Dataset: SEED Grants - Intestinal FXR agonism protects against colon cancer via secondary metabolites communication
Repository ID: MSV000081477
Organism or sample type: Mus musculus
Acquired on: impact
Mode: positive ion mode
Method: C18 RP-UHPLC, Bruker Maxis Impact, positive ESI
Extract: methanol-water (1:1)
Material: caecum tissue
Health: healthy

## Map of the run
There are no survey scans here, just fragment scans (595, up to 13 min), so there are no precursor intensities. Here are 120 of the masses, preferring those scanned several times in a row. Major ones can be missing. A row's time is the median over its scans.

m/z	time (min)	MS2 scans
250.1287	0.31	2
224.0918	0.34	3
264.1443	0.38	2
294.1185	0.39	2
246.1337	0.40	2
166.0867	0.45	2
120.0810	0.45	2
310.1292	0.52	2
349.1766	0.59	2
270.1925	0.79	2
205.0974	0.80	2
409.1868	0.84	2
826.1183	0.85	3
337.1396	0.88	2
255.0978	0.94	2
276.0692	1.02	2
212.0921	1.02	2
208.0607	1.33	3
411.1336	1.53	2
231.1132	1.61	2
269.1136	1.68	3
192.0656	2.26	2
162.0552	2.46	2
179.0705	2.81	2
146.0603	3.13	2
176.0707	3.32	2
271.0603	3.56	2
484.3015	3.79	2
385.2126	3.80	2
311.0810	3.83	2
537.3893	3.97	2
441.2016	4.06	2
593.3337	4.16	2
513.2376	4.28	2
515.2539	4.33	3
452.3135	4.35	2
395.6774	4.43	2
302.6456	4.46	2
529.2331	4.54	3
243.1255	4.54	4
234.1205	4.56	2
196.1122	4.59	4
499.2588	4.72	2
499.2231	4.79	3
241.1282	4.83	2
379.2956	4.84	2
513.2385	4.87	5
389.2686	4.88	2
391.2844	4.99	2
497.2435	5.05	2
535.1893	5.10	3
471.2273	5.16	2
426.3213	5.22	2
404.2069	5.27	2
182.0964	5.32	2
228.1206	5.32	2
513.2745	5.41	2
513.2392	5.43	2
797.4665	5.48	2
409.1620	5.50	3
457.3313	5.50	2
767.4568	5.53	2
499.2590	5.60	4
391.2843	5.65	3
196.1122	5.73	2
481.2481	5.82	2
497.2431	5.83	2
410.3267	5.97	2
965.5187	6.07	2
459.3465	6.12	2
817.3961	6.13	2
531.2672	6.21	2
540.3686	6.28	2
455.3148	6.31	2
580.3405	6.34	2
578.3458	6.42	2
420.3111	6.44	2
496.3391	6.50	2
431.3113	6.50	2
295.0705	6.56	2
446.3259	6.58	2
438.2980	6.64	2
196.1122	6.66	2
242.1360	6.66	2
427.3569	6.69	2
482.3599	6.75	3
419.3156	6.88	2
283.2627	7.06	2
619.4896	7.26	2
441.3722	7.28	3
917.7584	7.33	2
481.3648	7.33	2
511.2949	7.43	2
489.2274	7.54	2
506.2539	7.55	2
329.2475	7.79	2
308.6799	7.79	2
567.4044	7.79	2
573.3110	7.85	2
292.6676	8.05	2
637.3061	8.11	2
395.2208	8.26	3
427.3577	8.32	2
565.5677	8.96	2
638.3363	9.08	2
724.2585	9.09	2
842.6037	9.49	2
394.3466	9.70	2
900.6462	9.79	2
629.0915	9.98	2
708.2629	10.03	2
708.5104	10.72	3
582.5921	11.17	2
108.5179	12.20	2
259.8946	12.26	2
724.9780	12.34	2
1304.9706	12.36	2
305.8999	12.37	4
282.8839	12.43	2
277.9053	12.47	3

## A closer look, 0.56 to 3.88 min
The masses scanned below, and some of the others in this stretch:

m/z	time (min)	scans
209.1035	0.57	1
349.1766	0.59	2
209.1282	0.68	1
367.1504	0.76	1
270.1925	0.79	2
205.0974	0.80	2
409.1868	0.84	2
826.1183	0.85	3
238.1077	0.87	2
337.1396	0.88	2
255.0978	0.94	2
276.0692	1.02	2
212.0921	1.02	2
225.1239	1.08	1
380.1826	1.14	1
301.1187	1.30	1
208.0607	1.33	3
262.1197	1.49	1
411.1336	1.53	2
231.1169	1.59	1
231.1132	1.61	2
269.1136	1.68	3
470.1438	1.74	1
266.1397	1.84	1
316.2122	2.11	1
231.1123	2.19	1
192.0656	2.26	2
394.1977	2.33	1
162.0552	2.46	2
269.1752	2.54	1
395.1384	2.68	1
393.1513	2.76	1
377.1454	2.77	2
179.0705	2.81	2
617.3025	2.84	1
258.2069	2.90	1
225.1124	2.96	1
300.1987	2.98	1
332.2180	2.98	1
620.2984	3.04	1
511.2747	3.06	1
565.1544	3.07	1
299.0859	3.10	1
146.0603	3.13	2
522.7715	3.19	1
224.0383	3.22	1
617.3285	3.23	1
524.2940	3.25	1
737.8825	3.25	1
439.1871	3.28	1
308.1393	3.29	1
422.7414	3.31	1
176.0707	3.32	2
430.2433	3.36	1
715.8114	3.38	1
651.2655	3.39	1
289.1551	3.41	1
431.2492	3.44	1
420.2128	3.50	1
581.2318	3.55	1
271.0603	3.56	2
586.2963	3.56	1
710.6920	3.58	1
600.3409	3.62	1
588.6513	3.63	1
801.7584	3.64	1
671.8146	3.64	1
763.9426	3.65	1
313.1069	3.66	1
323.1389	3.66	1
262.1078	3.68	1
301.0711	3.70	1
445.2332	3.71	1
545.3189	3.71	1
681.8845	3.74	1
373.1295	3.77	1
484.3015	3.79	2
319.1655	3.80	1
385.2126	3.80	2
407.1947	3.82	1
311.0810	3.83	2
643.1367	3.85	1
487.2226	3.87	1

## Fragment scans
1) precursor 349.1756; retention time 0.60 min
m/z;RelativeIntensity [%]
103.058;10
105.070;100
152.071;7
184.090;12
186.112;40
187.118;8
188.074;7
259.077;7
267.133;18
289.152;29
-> Best ion formula, uncertain: C18H25N2O5+. Another ion of the same compound would help confirm this.
Peak formulas, by exact mass: 105.070 C8H9+; 152.071 C8H10NO2+; 186.112 C9H16NO3+; 267.133 C13H19N2O4+ loss of C5H6O

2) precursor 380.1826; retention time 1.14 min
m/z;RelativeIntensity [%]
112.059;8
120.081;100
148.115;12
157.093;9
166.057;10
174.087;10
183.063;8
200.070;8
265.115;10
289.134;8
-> Low-mass fragments fit 120.081 C8H10N+. Often a marker: 120.081 (phenylalanine immonium); isomers are possible.

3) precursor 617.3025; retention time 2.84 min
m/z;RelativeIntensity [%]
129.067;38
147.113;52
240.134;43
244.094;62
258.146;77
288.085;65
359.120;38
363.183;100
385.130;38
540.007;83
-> Low-mass fragments fit 147.113 C6H15N2O2+, 129.067 C5H9N2O2+.

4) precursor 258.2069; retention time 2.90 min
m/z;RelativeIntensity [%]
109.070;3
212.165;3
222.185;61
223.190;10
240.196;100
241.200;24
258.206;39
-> The ion is C14H28NO3+. This scan alone may not settle the call.
Peak formulas, by exact mass: 222.185 C14H24NO+ loss of 2 H2O; 240.196 C14H26NO2+ loss of H2O; 258.206 C14H28NO3+ (precursor)

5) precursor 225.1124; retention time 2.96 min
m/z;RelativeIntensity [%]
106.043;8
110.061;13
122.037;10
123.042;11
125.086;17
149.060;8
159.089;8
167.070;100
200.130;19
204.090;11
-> C12H17O4+; most likely C12H16O4 as [M+H]+. No structure assigned.
Structure candidates for C12H16O4 [M+H]+, most likely first: syringylacetone, COc1cc(CCC(C)=O)cc(OC)c1O, p=15%; CCOc1cc(C2OCC(C)O2)ccc1O, p=14%; other, p=71%
Peak formulas, by exact mass: 122.037 C7H6O2+•; 149.060 C9H9O2+ loss of C3H8O2; 167.070 C9H11O3+ loss of C3H6O

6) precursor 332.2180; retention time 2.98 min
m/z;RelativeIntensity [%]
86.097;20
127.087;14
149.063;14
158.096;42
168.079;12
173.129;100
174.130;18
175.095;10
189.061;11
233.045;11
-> Best ion formula, uncertain: C15H30N3O5+.
Structure candidates for C15H29N3O5 [M+H]+, most likely first: Ser-Leu-Leu, CC(C)CC(NC(=O)C(CC(C)C)NC(=O)C(N)CO)C(=O)O, p=12%; Thr-Val-Leu, CC(C)CC(NC(=O)C(NC(=O)C(N)C(C)O)C(C)C)C(=O)O, p=8%; Ser-Ile-Ile, CCC(C)C(NC(=O)C(NC(=O)C(N)CO)C(C)CC)C(=O)O, p=7%; Ser-Ile-Leu, CCC(C)C(NC(=O)C(N)CO)C(=O)NC(CC(C)C)C(=O)O, p=5%; Ser-Leu-Ile, CCC(C)C(NC(=O)C(CC(C)C)NC(=O)C(N)CO)C(=O)O, p=4%; other, p=64%
Peak formulas, by exact mass: 86.097 C5H12N+; 127.087 C6H11N2O+; 158.096 C11H12N+; 168.079 C9H12O3+•; 173.129 C8H17N2O2+

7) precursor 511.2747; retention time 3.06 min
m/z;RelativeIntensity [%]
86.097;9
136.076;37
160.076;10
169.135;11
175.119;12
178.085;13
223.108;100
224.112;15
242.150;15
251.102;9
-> Low-mass fragments fit 136.076 C8H10NO+. Often a marker: 136.076 (tyrosine immonium); isomers are possible.

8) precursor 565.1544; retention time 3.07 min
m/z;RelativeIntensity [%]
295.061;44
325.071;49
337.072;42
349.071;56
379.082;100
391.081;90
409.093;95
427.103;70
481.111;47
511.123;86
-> The ion is C26H29O14+.

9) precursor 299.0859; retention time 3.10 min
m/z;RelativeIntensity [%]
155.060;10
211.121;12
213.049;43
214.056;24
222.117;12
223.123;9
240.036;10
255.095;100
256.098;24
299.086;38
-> Best ion formula, uncertain: C16H15N2O2S+.
Peak formulas, by exact mass: 155.060 C10H7N2+; 214.056 C12H10N2S+•; 223.123 C15H15N2+ loss of CO2S; 240.036 C13H8N2OS+•; 255.095 C15H15N2S+ loss of CO2; 299.086 C16H15N2O2S+ (precursor)

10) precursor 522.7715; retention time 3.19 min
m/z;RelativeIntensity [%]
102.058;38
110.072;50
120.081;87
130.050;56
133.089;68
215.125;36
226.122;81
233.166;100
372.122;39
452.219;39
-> Low-mass fragments fit 130.050 C5H8NO3+, 120.081 C8H10N+, 110.072 C5H8N3+. Often a marker: 120.081 (phenylalanine immonium), 110.072 (histidine immonium); isomers are possible.

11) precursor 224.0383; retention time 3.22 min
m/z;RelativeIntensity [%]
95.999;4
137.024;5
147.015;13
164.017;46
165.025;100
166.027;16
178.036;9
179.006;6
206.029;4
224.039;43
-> C10H10NO3S+; most likely C10H9NO3S as [M+H]+. No structure assigned. This scan alone may not settle the call.
Peak formulas, by exact mass: 137.024 C7H5O3+ loss of C3H5NS; 164.017 C8H6NOS+ loss of C2H4O2; 165.025 C8H7NOS+•; 224.039 C10H10NO3S+ (precursor)

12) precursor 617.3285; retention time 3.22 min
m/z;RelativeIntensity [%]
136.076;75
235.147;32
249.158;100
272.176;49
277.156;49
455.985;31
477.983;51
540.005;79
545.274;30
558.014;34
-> Best ion formula, uncertain: C30H45N6O8+. Another ion of the same compound would help confirm this.
Peak formulas, by exact mass: 136.076 C8H10NO+; 272.176 C16H22N3O+; 277.156 C15H21N2O3+

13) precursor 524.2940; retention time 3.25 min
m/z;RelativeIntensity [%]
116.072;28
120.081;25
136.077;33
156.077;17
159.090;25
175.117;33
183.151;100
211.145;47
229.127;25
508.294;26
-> Low-mass fragments fit 156.077 C6H10N3O2+, 120.081 C8H10N+. Often a marker: 120.081 (phenylalanine immonium); isomers are possible.

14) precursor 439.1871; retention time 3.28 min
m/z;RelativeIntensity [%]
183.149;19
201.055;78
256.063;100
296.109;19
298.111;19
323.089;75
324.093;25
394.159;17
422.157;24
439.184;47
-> Best ion formula, uncertain: C24H27N2O6+. This scan alone may not settle the call.

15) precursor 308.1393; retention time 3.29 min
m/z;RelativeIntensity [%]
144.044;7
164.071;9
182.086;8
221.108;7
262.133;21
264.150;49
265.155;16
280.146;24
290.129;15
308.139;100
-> C18H18N3O2+; most likely C18H17N3O2 as [M+H]+. No structure assigned.
Peak formulas, by exact mass: 144.044 C9H6NO+; 164.071 C9H10NO2+; 221.108 C15H13N2+ loss of C3H5NO2; 264.150 C17H18N3+ loss of CO2; 290.129 C18H16N3O+ loss of H2O; 308.139 C18H18N3O2+ (precursor)

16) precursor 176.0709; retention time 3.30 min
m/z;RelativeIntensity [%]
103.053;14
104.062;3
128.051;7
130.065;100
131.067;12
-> Tentative formulas, best first: C10H10NO2+ 0.92. If right, neutral C10H9NO2, [M+H]+. If C10H10NO2+: fragments: 130.065 C9H8N+, 103.053 C8H7+. Mass differences fit CH2O2 to 130.065.

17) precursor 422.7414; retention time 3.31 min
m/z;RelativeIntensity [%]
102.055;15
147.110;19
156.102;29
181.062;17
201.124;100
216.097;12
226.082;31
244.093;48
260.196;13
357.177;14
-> Low-mass fragments fit 156.102 C8H14NO2+, 102.055 C4H8NO2+.

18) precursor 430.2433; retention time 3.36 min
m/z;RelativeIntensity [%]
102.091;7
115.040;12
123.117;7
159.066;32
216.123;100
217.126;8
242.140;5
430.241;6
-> Likely COC(=O)CCC(=O)OCCN1C(C)(C)CC(OC(=O)CCC(=O)OC)CC1(C)C (C21H35NO8, [M+H]+). Likely class: Carboxylic acids and derivatives.
Structure candidates for C21H35NO8 [M+H]+, most likely first: COC(=O)CCC(=O)OCCN1C(C)(C)CC(OC(=O)CCC(=O)OC)CC1(C)C, p=78%; other, p=22%
Peak formulas, by exact mass: 102.091 C5H12NO+; 123.117 C9H15+; 159.066 C7H11O4+ (piece *CCOC(=O)CCC(=O)OC); 216.123 C10H18NO4+; 430.241 C21H36NO8+ (precursor)

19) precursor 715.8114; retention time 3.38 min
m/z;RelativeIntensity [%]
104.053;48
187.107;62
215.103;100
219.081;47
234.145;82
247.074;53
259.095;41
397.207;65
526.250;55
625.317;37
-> No annotation.

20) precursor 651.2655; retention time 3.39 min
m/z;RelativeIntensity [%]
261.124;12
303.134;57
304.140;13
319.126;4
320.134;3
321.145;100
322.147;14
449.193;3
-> Best ion formula, uncertain: C33H39N4O10+.
Peak formulas, by exact mass: 261.124 C14H17N2O3+; 303.134 C16H19N2O4+; 319.126 C11H19N4O7+; 321.145 C16H21N2O5+

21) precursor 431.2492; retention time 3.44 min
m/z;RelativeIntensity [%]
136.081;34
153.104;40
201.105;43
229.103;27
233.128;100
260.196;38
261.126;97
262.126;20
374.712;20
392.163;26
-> Best ion formula, uncertain: C19H35N4O7+. The call may need more than this one scan.

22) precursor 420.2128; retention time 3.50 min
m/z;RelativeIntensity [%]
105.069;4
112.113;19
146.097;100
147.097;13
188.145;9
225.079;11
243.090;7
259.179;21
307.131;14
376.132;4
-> Best ion formula, uncertain: C21H30N3O6+.
Peak formulas, by exact mass: 112.113 C7H14N+; 146.097 C10H12N+; 225.079 C14H11NO2+•; 307.131 C18H17N3O2+•

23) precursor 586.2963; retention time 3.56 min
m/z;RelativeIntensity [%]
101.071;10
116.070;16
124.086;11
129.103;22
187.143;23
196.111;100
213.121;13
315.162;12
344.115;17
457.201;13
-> Low-mass fragments fit 101.071 C4H9N2O+.

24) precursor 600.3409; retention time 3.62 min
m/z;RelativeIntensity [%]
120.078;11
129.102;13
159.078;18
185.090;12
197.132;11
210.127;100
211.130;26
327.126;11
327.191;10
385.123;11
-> Low-mass fragments fit 129.102 C6H13N2O+.

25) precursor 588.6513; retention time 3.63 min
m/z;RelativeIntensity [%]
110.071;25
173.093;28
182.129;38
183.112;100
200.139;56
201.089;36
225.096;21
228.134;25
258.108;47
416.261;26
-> Low-mass fragments fit 110.071 C5H8N3+. Often a marker: 110.071 (histidine immonium); isomers are possible.

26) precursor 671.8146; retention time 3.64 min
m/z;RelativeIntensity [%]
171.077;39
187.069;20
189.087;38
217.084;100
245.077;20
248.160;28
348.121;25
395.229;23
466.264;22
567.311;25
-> Low-mass fragments fit 171.077 C7H11N2O3+.

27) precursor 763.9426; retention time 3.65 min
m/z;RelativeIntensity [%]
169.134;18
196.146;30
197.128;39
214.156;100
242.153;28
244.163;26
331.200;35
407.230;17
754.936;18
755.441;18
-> Low-mass fragments fit 169.134 C9H17N2O+.

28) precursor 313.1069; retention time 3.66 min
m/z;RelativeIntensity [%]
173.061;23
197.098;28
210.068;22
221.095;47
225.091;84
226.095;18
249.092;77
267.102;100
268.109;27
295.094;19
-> Best ion formula, uncertain: C18H17O5+. This scan alone may not settle the call.
Peak formulas, by exact mass: 210.068 C14H10O2+•; 221.095 C16H13O+ loss of C2H4O4; 225.091 C15H13O2+ loss of C3H4O3; 249.092 C17H13O2+ loss of CH2O2 + H2O; 267.102 C17H15O3+ loss of CH2O2; 268.109 C17H16O3+•

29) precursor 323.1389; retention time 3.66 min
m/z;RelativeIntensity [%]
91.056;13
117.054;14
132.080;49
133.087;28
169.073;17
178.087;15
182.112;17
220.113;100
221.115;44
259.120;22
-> C19H19N2O3+; most likely C19H18N2O3 as [M+H]+. No structure assigned.
Peak formulas, by exact mass: 117.054 C5H9O3+; 132.080 C9H10N+; 169.073 C8H11NO3+•; 178.087 C10H12NO2+; 220.113 C16H14N+; 259.120 C15H17NO3+•

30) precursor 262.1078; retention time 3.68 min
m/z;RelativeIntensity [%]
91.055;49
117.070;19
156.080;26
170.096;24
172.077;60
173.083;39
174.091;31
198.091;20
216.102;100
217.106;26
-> C14H16NO4+; most likely C14H15NO4 as [M+H]+. No structure assigned.
Peak formulas, by exact mass: 91.055 C7H7+; 117.070 C9H9+; 156.080 C11H10N+; 170.096 C12H12N+ loss of C2H4O4; 172.077 C11H10NO+ loss of C3H6O3; 173.083 C11H11NO+•; 174.091 C11H12NO+ loss of C3H4O3; 198.091 C13H12NO+ loss of CH2O2 + H2O; 216.102 C13H14NO2+ loss of CH2O2

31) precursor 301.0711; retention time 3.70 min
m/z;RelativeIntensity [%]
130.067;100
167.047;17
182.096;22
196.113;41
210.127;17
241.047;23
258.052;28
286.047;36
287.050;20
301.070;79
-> No confident match or formula.

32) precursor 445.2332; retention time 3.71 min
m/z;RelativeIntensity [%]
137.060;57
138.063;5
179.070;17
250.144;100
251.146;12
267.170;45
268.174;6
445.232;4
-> Tentatively JBIR-94, COc1cc(CCC(=O)NCCCCNC(=O)CCc2ccc(O)c(OC)c2)ccc1O (C24H32N2O6, [M+H]+).
Structure candidates for C24H32N2O6 [M+H]+, most likely first: JBIR-94, COc1cc(CCC(=O)NCCCCNC(=O)CCc2ccc(O)c(OC)c2)ccc1O, p=67%; other, p=33%
Peak formulas, by exact mass: 137.060 C8H9O2+; 179.070 C10H11O3+; 250.144 C14H20NO3+; 267.170 C14H23N2O3+; 445.232 C24H33N2O6+ (precursor)

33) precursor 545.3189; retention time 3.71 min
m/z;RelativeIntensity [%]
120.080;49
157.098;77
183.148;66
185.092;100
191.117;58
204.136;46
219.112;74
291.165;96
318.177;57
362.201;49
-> No confident match or formula.

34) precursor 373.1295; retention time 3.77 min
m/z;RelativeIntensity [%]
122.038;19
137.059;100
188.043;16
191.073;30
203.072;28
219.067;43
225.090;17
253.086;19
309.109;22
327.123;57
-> Best ion formula, uncertain: C20H21O7+. This scan alone may not settle the call.

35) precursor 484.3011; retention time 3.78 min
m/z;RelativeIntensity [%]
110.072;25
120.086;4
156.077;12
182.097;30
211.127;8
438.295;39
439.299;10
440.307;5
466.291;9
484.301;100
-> Mass differences fit H2O to 466.291, CH2O2 to 438.295. Low-mass fragments fit 156.077 C6H10N3O2+, 110.072 C5H8N3+. Often a marker: 110.072 (histidine immonium); isomers are possible.

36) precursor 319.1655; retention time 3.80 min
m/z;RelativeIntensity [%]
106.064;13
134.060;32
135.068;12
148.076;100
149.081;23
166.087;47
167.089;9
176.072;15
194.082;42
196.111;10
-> C17H23N2O4+; most likely C17H22N2O4 as [M+H]+. No structure assigned.
Peak formulas, by exact mass: 134.060 C8H8NO+; 135.068 C8H9NO+•; 148.076 C9H10NO+; 166.087 C9H12NO2+; 194.082 C10H12NO3+; 196.111 C14H14N+

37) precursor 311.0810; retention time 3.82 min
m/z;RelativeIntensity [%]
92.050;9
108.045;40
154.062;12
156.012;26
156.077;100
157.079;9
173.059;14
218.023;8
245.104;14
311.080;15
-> Likely Sulfadimethoxine, COc1cc(NS(=O)(=O)c2ccc(N)cc2)nc(OC)n1 (C12H14N4O4S, [M+H]+).
Structure candidates for C12H14N4O4S [M+H]+, most likely first: Sulfadimethoxine, COc1cc(NS(=O)(=O)c2ccc(N)cc2)nc(OC)n1, p=78%; sulphamoprine, COc1cc(OC)nc(NS(=O)(=O)c2ccc(N)cc2)n1, p=9%; Sulfadoxine, COc1ncnc(NS(=O)(=O)c2ccc(N)cc2)c1OC, p=5%; other, p=8%
Peak formulas, by exact mass: 92.050 C6H6N+ (piece *c1ccc(N)cc1); 108.045 C6H6NO+; 154.062 C6H8N3O2+ (piece *Nc1cc(OC)nc(OC)n1); 156.012 C6H6NO2S+ (piece *S(=O)(=O)c1ccc(N)cc1); 156.077 C6H10N3O2+ (piece *Nc1cc(OC)nc(OC)n1); 173.059 C9H7N3O+•; 218.023 C6H8N3O4S+ (piece *S(=O)(=O)Nc1cc(OC)nc(OC)n1); 245.104 C12H13N4O2+ loss of H2O2S; 311.080 C12H15N4O4S+ (precursor)

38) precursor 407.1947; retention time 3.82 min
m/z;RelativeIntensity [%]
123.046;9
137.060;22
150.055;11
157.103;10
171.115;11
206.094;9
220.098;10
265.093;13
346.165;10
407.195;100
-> The ion is C22H28N2NaO4+. Another ion of the same compound would help confirm this.

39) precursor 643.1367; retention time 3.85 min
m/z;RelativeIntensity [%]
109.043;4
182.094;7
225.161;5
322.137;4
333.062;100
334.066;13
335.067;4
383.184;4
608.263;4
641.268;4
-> Comes out with scan 37, and together they fit one molecule, C12H14N4O4S, as [M+H]+ there and [2M+Na]+ here. The ion is then C24H28N8NaO8S2+.
Peak formulas, by exact mass: 182.094 C11H13NNa+

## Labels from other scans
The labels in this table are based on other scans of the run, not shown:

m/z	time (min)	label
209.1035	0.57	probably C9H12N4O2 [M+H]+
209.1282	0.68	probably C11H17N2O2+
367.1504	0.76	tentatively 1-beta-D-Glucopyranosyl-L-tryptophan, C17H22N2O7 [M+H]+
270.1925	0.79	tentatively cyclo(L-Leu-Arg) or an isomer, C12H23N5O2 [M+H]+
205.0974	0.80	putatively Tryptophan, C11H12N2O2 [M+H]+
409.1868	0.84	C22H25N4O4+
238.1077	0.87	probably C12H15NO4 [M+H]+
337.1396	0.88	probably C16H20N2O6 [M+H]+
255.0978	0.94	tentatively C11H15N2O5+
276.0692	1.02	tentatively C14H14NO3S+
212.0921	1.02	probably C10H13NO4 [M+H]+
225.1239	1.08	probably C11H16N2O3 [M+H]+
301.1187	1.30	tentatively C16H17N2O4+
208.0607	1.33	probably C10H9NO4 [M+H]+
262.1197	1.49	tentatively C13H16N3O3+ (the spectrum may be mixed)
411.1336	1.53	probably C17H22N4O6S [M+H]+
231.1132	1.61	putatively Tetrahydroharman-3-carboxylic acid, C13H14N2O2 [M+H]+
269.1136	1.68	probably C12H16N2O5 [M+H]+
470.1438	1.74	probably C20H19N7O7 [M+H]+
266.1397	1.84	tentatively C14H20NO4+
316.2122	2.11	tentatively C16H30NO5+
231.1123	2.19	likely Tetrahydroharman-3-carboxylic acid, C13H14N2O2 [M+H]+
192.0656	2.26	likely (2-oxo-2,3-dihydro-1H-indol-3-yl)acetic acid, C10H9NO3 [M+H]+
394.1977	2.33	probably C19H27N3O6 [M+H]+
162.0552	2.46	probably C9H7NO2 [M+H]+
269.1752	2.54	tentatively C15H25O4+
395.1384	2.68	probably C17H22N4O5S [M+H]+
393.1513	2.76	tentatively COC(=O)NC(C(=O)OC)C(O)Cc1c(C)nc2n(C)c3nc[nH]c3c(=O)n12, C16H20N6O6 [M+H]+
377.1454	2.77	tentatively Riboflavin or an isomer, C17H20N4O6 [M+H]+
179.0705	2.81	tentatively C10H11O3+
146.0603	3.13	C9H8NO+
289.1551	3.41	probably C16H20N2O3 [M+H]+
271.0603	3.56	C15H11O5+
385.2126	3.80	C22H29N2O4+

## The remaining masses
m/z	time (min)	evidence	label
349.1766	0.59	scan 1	tentatively C18H25N2O5+
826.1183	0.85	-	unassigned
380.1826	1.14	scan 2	unassigned
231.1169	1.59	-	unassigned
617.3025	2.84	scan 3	unassigned
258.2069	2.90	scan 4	probably C14H28NO3+
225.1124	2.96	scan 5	probably C12H16O4 [M+H]+
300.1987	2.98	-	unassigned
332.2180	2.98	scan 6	tentatively C15H30N3O5+
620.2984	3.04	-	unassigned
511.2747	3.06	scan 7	unassigned
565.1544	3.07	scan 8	probably C26H29O14+
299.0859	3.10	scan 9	tentatively C16H15N2O2S+
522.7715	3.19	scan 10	unassigned
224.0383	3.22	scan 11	probably C10H9NO3S [M+H]+
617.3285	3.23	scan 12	tentatively C30H45N6O8+
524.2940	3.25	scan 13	unassigned
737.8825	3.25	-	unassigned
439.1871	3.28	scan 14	tentatively C24H27N2O6+
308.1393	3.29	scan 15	probably C18H17N3O2 [M+H]+
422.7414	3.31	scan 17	unassigned
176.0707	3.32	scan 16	unassigned
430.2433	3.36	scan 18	likely COC(=O)CCC(=O)OCCN1C(C)(C)CC(OC(=O)CCC(=O)OC)CC1(C)C, C21H35NO8 [M+H]+, usually a lab contaminant
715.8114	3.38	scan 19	unassigned
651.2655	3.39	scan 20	tentatively C33H39N4O10+
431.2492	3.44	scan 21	tentatively C19H35N4O7+
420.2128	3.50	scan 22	tentatively C21H30N3O6+
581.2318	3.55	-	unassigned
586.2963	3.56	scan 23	unassigned
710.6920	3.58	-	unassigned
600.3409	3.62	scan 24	unassigned
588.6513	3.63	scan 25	unassigned
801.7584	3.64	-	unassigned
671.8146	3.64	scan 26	unassigned
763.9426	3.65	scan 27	unassigned
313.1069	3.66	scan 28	tentatively C18H17O5+
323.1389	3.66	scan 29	probably C19H18N2O3 [M+H]+
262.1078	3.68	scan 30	probably C14H15NO4 [M+H]+
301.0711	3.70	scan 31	unassigned
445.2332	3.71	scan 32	tentatively JBIR-94, C24H32N2O6 [M+H]+
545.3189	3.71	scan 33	unassigned
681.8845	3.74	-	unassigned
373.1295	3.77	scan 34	tentatively C20H21O7+
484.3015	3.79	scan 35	unassigned
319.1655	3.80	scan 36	probably C17H22N2O4 [M+H]+
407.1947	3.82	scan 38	probably C22H28N2NaO4+
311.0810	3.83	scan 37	likely Sulfadimethoxine, C12H14N4O4S [M+H]+, often an added standard
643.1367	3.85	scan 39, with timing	probably [2M+Na]+ of the molecule that gives 311.0810 (likely Sulfadimethoxine), often an added standard
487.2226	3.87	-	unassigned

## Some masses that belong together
- At 3.83 min, 2 masses probably come from one molecule, likely Sulfadimethoxine (C12H14N4O4S), often an added standard: 311.0810 [M+H]+ and 643.1367 [2M+Na]+.